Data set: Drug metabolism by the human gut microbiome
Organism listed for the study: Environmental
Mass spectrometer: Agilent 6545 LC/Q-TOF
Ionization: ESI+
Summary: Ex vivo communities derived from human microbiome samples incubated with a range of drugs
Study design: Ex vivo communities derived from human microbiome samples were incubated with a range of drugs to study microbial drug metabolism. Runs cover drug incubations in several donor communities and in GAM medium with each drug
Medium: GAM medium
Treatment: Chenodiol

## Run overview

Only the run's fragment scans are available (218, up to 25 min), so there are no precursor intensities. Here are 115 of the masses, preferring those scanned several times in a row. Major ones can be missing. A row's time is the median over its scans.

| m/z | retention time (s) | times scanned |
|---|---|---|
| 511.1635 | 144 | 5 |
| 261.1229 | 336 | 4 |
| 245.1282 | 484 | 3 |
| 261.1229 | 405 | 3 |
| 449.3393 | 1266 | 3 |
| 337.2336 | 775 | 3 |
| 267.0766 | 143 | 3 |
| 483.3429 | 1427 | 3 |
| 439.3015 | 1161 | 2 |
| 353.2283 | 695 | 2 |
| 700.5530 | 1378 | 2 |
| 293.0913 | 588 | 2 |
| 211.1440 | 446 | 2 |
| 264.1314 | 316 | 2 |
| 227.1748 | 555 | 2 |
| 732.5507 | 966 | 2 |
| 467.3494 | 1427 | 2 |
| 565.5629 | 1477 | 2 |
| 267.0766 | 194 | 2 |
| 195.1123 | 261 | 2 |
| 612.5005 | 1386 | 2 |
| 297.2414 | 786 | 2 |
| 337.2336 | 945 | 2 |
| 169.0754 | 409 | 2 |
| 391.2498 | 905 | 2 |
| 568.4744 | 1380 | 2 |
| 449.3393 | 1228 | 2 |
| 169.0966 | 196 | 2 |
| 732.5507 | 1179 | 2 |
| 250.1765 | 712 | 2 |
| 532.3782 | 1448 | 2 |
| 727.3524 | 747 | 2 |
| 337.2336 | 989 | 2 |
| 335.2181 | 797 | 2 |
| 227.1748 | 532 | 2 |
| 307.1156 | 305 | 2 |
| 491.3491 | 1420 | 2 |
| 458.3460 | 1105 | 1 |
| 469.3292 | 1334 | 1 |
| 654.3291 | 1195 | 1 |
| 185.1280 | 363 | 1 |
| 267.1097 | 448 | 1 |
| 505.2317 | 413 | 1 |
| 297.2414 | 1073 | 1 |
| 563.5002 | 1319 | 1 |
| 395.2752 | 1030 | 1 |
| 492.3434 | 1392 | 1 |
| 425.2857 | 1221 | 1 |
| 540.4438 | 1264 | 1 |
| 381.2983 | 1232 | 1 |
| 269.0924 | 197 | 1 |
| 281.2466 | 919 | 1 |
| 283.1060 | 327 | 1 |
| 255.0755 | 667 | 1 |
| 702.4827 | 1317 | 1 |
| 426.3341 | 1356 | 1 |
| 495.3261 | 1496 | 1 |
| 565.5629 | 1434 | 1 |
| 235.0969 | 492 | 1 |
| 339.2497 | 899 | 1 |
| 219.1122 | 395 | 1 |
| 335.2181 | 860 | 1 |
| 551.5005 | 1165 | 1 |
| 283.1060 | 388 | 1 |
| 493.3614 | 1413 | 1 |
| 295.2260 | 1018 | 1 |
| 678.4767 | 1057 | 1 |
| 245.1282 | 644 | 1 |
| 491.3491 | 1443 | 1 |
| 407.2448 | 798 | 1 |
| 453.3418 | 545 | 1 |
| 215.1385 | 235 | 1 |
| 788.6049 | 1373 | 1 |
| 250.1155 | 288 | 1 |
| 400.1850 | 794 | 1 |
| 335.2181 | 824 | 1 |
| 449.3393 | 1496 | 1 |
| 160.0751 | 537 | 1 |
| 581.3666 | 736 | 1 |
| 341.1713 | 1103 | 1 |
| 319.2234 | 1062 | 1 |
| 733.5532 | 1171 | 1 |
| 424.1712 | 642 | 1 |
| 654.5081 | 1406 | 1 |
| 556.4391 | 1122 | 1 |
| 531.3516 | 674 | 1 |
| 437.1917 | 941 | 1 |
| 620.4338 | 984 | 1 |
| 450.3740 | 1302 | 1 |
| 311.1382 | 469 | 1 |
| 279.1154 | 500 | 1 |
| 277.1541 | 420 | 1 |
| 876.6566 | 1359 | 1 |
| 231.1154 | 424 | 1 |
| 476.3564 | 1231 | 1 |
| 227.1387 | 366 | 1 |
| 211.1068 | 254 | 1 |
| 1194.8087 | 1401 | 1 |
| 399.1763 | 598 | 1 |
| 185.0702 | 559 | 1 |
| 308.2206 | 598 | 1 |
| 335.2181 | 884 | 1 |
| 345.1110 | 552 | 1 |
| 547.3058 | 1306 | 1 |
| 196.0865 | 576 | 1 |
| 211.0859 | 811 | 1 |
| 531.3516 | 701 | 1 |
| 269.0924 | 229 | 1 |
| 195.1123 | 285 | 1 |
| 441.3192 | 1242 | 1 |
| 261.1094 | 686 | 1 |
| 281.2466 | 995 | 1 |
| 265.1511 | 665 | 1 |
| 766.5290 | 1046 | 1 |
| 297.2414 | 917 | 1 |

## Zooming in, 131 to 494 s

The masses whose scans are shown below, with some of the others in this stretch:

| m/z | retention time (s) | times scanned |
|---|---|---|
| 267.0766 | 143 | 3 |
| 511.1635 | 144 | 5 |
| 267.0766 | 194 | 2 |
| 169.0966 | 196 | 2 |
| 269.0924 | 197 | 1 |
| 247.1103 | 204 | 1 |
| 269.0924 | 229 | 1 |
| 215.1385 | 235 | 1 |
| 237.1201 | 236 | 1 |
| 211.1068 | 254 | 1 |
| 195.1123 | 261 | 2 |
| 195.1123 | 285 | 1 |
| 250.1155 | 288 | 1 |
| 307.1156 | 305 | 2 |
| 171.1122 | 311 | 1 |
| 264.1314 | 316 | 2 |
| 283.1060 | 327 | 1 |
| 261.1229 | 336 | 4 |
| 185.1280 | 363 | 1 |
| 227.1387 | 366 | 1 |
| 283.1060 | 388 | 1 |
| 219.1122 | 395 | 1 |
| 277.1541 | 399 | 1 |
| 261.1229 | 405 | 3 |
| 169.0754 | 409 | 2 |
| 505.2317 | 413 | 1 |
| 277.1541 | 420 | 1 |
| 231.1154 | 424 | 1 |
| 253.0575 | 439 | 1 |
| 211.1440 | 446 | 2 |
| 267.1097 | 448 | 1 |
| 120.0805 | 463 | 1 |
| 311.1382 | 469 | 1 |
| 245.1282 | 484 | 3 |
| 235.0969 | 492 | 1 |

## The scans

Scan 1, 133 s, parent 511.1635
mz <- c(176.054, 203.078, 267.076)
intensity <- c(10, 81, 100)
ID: Best ion formula, uncertain: C20H32N4NaO6S2+. (p = 0.88) Class: Carboxylic acids and derivatives.

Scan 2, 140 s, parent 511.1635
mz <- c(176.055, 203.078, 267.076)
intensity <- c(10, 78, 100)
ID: Best ion formula, uncertain: C20H32N4NaO6S2+. (p = 0.88) Class: Carboxylic acids and derivatives.

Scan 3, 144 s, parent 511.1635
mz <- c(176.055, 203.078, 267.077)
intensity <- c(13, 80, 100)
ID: Best ion formula, uncertain: C20H32N4NaO6S2+. (p = 0.88) Class: Carboxylic acids and derivatives.

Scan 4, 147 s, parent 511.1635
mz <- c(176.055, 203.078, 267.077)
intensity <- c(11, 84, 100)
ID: Best ion formula, uncertain: C20H32N4NaO6S2+. (p = 0.88) Class: Carboxylic acids and derivatives.

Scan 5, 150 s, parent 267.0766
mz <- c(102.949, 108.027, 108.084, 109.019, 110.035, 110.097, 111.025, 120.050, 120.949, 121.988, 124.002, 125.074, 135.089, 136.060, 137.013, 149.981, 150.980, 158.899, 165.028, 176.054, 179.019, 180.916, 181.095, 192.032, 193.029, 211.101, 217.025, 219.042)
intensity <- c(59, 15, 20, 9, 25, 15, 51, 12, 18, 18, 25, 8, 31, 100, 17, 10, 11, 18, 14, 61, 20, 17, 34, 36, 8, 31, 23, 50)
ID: Ion C10H16N2NaO3S+, likely [M+Na]+ of C10H16N2O3S; structure open. This ion alone may not settle the call. (p = 0.85).
Fragment ions: 193.029 C8H10NaO2S+ (C2H6N2O lost); 181.095 C7H14N2NaO2+ (C3H2OS lost); 137.013 C4H6N2NaS+; 135.089 C6H12N2Na+; 111.025 C6H7S+; 110.097 C7H12N+

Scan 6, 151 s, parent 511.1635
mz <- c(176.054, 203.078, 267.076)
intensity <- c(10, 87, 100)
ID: Elutes with scan 5, and the two masses fit one molecule, C10H16N2O3S, as [M+Na]+ there and [2M+Na]+ here. That would make the ion C20H32N4NaO6S2+.

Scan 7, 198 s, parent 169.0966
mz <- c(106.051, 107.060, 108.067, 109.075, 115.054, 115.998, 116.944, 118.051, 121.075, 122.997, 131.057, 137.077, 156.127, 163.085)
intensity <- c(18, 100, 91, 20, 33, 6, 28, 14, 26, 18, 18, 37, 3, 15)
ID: Ion C8H13N2O2+, likely [M+H]+ of C8H12N2O2; structure open. (p = 0.95).
Fragment ions: 121.075 C7H9N2+ (CH4O2 lost); 109.075 C6H9N2+ (C2H4O2 lost); 107.060 C6H7N2+ (C2H6O2 lost)

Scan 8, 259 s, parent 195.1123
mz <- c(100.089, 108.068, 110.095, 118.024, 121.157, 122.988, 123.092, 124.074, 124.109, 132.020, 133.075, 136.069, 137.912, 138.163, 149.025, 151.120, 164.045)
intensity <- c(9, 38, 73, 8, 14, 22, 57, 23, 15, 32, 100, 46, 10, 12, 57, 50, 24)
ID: Ion C10H15N2O2+, likely [M+H]+ of C10H14N2O2; structure open. (p = 0.74).
Fragment ions: 133.075 C8H9N2+ (C2H6O2 lost); 124.074 C7H10NO+ (C3H5NO lost); 123.092 C7H11N2+ (C3H4O2 lost); 110.095 C7H12N+ (C3H3NO2 lost)
Structure candidates for C10H14N2O2 [M+H]+, most likely first: Ercanetide, C=CCC12CCCN1C(=O)CNC2=O, p=10%; Cc1cc(NC(=O)C(C)O)cc(C)n1 (in silico), p=3%; none of these, p=87%

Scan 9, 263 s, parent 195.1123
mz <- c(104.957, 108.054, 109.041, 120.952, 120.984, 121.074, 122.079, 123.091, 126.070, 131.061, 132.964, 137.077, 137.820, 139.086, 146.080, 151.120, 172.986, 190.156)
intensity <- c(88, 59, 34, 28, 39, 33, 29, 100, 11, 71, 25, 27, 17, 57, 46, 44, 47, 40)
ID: Best ion formula, uncertain: C10H15N2O2+. Much of the strong signal is not assigned to this ion.

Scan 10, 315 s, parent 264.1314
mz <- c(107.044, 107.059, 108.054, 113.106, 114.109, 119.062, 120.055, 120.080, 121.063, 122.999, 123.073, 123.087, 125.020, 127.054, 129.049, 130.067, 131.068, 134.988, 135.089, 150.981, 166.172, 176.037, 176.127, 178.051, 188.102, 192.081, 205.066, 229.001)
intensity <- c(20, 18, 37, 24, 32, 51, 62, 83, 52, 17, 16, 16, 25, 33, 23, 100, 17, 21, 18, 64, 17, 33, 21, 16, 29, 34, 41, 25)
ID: Losses from the precursor: C5H7NO3 to 135.089. Small ions: 120.080 C8H10N+, 113.106 C6H13N2+.

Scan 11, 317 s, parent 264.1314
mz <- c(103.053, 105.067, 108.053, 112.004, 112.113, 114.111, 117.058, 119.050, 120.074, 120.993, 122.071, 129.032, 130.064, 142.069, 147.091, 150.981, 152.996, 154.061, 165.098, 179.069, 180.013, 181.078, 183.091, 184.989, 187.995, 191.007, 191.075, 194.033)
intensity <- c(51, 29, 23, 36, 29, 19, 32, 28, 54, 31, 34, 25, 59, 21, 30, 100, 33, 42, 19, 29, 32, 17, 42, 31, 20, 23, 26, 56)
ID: Small ions: 112.113 C7H14N+.

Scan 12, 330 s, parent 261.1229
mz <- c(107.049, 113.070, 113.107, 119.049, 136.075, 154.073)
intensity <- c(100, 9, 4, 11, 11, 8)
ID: C14H16N2O3, [M+H]+: cyclo(tyrosyl-prolyl) or an isomer (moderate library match). O=C1NC(Cc2ccc(O)cc2)C(=O)N2CCCC12. Belongs to Carboxylic acids and derivatives.
Fragment ions: 136.075 C8H10NO+; 119.049 C8H7O+; 113.070 C5H9N2O+; 107.049 C7H7O+

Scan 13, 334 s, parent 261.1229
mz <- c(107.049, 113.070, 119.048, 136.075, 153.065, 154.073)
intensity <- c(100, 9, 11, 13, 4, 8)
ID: Level 3: C14H16N2O3 | [M+H]+ | cyclo(tyrosyl-prolyl) or isomer | O=C1NC(Cc2ccc(O)cc2)C(=O)N2CCCC12. Class: Organic acids and derivatives / Carboxylic acids and derivatives.
Fragment ions: 153.065 C7H9N2O2+; 136.075 C8H10NO+; 119.048 C8H7O+; 113.070 C5H9N2O+; 107.049 C7H7O+

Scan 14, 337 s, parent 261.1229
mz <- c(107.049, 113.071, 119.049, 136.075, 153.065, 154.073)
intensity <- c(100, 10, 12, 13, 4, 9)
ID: Level 3: C14H16N2O3 | [M+H]+ | cyclo(tyrosyl-prolyl) or isomer | O=C1NC(Cc2ccc(O)cc2)C(=O)N2CCCC12. Belongs to Organic acids and derivatives > Carboxylic acids and derivatives.
Fragment ions: 153.065 C7H9N2O2+; 136.075 C8H10NO+; 119.049 C8H7O+; 113.071 C5H9N2O+; 107.049 C7H7O+

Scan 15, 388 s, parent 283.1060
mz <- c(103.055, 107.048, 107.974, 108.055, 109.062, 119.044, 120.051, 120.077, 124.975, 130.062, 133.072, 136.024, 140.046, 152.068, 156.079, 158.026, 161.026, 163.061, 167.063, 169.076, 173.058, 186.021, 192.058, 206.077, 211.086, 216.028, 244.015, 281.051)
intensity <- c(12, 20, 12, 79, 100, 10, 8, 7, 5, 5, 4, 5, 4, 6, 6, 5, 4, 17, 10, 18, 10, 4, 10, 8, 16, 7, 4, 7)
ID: [M+Na]+ of C14H16N2O3; best candidate, uncertain: cyclo(Phe-4-Hyp), O=C1C(Cc2ccccc2)N=C(O)C2CC(O)CN12. (p = 0.70). Class: Carboxylic acids and derivatives. This ion alone may not settle the call.
Fragment ions: 211.086 C13H11N2O+; 206.077 C9H13NNaO3+ (C5H3N lost); 169.076 C11H9N2+; 156.079 C11H10N+; 152.068 C6H11NNaO2+; 140.046 C8H7NNa+; 133.072 C6H10N2Na+; 130.062 C7H9NNa+; 120.077 C6H11NNa+; 119.044 C3H7N2O3+; 109.062 C5H10NaO+; 107.048 C7H7O+; 103.055 C8H7+

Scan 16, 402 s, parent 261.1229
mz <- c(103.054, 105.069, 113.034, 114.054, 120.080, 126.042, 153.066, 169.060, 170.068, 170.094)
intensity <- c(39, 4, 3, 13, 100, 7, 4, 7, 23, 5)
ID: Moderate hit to cyclo(Phe-4-Hyp), O=C1NC(Cc2ccccc2)C(=O)N2CC(O)CC12; C14H16N2O3 as [M+H]+. The formula is firmer than the structure. (Organic acids and derivatives / Carboxylic acids and derivatives).
Fragment ions: 169.060 C7H9N2O3+ (C7H8 lost); 153.066 C7H9N2O2+; 120.080 C8H10N+; 114.054 C5H8NO2+; 113.034 C4H5N2O2+; 105.069 C8H9+; 103.054 C8H7+

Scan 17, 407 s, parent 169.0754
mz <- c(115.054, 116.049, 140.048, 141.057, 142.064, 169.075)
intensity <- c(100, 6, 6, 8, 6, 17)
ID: [M+H]+, C11H8N2, c1ccc2c(c1)[nH]c1cnccc12, Norharman [level 2]. Compound class: Organoheterocyclic compounds > Indoles and derivatives.
Fragment ions: 169.075 C11H9N2+ (precursor); 142.064 C10H8N+ (HCN lost); 140.048 C10H6N+ (CH3N lost); 116.049 C8H6N+ (C3H3N lost); 115.054 C9H7+ (C2H2N2 lost)

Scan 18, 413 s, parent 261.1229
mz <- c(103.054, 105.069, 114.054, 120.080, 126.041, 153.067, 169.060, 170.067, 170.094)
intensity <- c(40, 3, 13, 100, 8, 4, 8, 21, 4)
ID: Formula C14H16N2O3, ion [M+H]+. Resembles cyclo(Phe-4-Hyp) (O=C1NC(Cc2ccccc2)C(=O)N2CC(O)CC12) but not peak for peak; possibly an isomer. Compound class: Organic acids and derivatives > Carboxylic acids and derivatives.
Fragment ions: 169.060 C7H9N2O3+ (C7H8 lost); 153.067 C7H9N2O2+; 120.080 C8H10N+; 114.054 C5H8NO2+; 105.069 C8H9+; 103.054 C8H7+

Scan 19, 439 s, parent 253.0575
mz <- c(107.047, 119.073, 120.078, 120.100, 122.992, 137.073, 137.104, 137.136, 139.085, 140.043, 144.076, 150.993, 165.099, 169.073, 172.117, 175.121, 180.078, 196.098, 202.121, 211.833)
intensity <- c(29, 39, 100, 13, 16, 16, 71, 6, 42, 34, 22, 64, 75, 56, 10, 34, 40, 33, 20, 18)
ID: Small ions: 120.100 C5H14NO2+.

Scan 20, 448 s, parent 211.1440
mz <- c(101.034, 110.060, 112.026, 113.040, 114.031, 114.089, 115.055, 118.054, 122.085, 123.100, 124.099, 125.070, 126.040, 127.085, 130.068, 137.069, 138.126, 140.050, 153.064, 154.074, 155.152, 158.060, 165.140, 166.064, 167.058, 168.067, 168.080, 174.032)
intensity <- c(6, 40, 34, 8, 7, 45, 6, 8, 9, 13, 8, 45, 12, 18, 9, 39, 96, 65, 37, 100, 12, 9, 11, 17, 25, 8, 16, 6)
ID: Tentatively Cyclo(proline-leucine), CC(C)CC1NC(=O)C2CCCN2C1=O or a related isomer (C11H18N2O2, [M+H]+). Much of the strong signal is not assigned to this ion.

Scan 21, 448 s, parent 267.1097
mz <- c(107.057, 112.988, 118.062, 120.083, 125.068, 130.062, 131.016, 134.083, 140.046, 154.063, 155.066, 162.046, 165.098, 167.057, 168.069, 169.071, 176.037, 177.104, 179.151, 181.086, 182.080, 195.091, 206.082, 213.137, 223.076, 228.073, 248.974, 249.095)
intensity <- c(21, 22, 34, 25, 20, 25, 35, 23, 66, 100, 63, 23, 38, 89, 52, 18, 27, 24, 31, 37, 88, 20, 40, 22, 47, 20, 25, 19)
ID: Tentatively cyclo(L-Phe-D-Pro), O=C1NC(Cc2ccccc2)C(=O)N2CCCC12 or a related isomer (C14H16N2O2, [M+Na]+). This ion alone may not settle the call. (p = 0.68).
Fragment ions: 195.091 C13H11N2+; 167.057 C9H8N2Na+; 154.063 C9H9NNa+; 140.046 C8H7NNa+; 130.062 C7H9NNa+; 125.068 C4H10N2NaO+; 118.062 C6H9NNa+; 107.057 C4H8N2Na+

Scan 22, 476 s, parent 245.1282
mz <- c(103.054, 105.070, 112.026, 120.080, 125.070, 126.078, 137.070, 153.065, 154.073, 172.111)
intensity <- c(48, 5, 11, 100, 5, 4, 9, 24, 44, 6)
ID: The ion is C14H17N2O2+. (p = 1.00). Class: Carboxylic acids and derivatives.
Fragment ions: 172.111 C12H14N+ (C2H3NO2 lost); 153.065 C7H9N2O2+ (C7H8 lost); 137.070 C7H9N2O+; 125.070 C6H9N2O+; 120.080 C8H10N+; 105.070 C8H9+; 103.054 C8H7+

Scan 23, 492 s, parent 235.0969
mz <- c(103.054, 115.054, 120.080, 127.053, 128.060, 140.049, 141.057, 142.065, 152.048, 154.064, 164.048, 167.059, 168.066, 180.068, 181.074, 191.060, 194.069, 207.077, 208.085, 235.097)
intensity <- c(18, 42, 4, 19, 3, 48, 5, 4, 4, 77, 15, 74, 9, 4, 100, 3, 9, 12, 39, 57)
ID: Ion C14H11N4+, likely [M+H]+ of C14H10N4; structure open. (p = 0.81).
Fragment ions: 235.097 C14H11N4+ (precursor); 208.085 C13H10N3+ (HCN lost); 194.069 C12H8N3+ (C2H3N lost); 181.074 C12H9N2+ (C2H2N2 lost); 167.059 C11H7N2+ (C3H4N2 lost); 154.064 C11H8N+ (C3H3N3 lost); 152.048 C11H6N+ (C3H5N3 lost); 140.049 C10H6N+ (C4H5N3 lost); 127.053 C10H7+; 115.054 C9H7+; 103.054 C8H7+
Structure candidates for C14H10N4 [M+H]+, most likely first: 1-(1H-imidazol-5-yl)-9H-pyrido[3,4-b]indole, c1ccc2c(c1)[nH]c1c(-c3cnc[nH]3)nccc12, p=32%; 1-(1H-pyrazol-5-yl)-9H-pyrido[3,4-b]indole, c1ccc2c(c1)[nH]c1c(-c3ccn[nH]3)nccc12, p=7%; 1-(1H-imidazol-2-yl)-9H-pyrido[3,4-b]indole, c1ccc2c(c1)[nH]c1c(-c3ncc[nH]3)nccc12, p=5%; none of these, p=56%

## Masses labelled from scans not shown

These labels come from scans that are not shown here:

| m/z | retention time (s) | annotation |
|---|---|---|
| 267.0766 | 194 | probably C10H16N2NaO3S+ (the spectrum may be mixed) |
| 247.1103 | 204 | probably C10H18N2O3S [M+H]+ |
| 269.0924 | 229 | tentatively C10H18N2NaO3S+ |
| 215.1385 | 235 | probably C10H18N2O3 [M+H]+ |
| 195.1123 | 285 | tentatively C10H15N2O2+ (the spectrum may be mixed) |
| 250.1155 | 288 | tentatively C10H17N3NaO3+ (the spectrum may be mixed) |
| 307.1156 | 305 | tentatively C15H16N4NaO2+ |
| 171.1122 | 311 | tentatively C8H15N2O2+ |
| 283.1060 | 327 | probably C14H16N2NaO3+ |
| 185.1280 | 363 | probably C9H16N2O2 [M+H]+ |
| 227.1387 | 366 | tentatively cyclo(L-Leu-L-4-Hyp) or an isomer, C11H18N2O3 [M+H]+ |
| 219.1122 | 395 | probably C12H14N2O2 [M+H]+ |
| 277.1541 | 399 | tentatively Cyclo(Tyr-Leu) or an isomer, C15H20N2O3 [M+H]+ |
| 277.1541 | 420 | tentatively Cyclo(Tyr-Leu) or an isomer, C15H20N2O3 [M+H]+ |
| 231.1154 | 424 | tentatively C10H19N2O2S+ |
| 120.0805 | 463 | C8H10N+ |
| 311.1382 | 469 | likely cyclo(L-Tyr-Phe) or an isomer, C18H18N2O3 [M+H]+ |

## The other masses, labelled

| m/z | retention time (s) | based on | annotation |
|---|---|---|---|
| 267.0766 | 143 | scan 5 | probably C10H16N2O3S [M+Na]+ |
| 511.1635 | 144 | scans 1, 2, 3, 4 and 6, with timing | probably [2M+Na]+ of the molecule that gives 267.0766 (C10H16N2O3S) |
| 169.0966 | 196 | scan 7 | probably C8H12N2O2 [M+H]+ |
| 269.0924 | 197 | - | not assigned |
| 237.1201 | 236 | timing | probably [M+Na]+ of the molecule that gives 215.1385 (C10H18N2O3) |
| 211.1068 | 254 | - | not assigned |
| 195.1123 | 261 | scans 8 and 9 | probably C10H14N2O2 [M+H]+ |
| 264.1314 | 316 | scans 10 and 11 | not assigned |
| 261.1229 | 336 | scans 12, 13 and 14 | tentatively cyclo(tyrosyl-prolyl) or an isomer, C14H16N2O3 [M+H]+ |
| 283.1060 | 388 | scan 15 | tentatively cyclo(Phe-4-Hyp), C14H16N2O3 [M+Na]+ |
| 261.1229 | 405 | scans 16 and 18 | tentatively cyclo(Phe-4-Hyp) or an isomer, C14H16N2O3 [M+H]+ |
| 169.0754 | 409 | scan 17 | putatively Norharman, C11H8N2 [M+H]+ |
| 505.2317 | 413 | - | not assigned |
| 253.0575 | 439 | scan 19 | not assigned |
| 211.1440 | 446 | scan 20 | tentatively Cyclo(proline-leucine) or an isomer, C11H18N2O2 [M+H]+ (the spectrum may be mixed) |
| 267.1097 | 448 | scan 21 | tentatively cyclo(L-Phe-D-Pro) or an isomer, C14H16N2O2 [M+Na]+ |
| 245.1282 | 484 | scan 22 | C14H17N2O2+ |
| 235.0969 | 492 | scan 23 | probably C14H10N4 [M+H]+ |

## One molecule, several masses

- At 143 s, 2 masses probably come from one molecule, C10H16N2O3S: 267.0766 [M+Na]+ and 511.1635 [2M+Na]+.
- At 235 s, 2 masses probably come from one molecule, C10H18N2O3: 215.1385 [M+H]+ and 237.1201 [M+Na]+.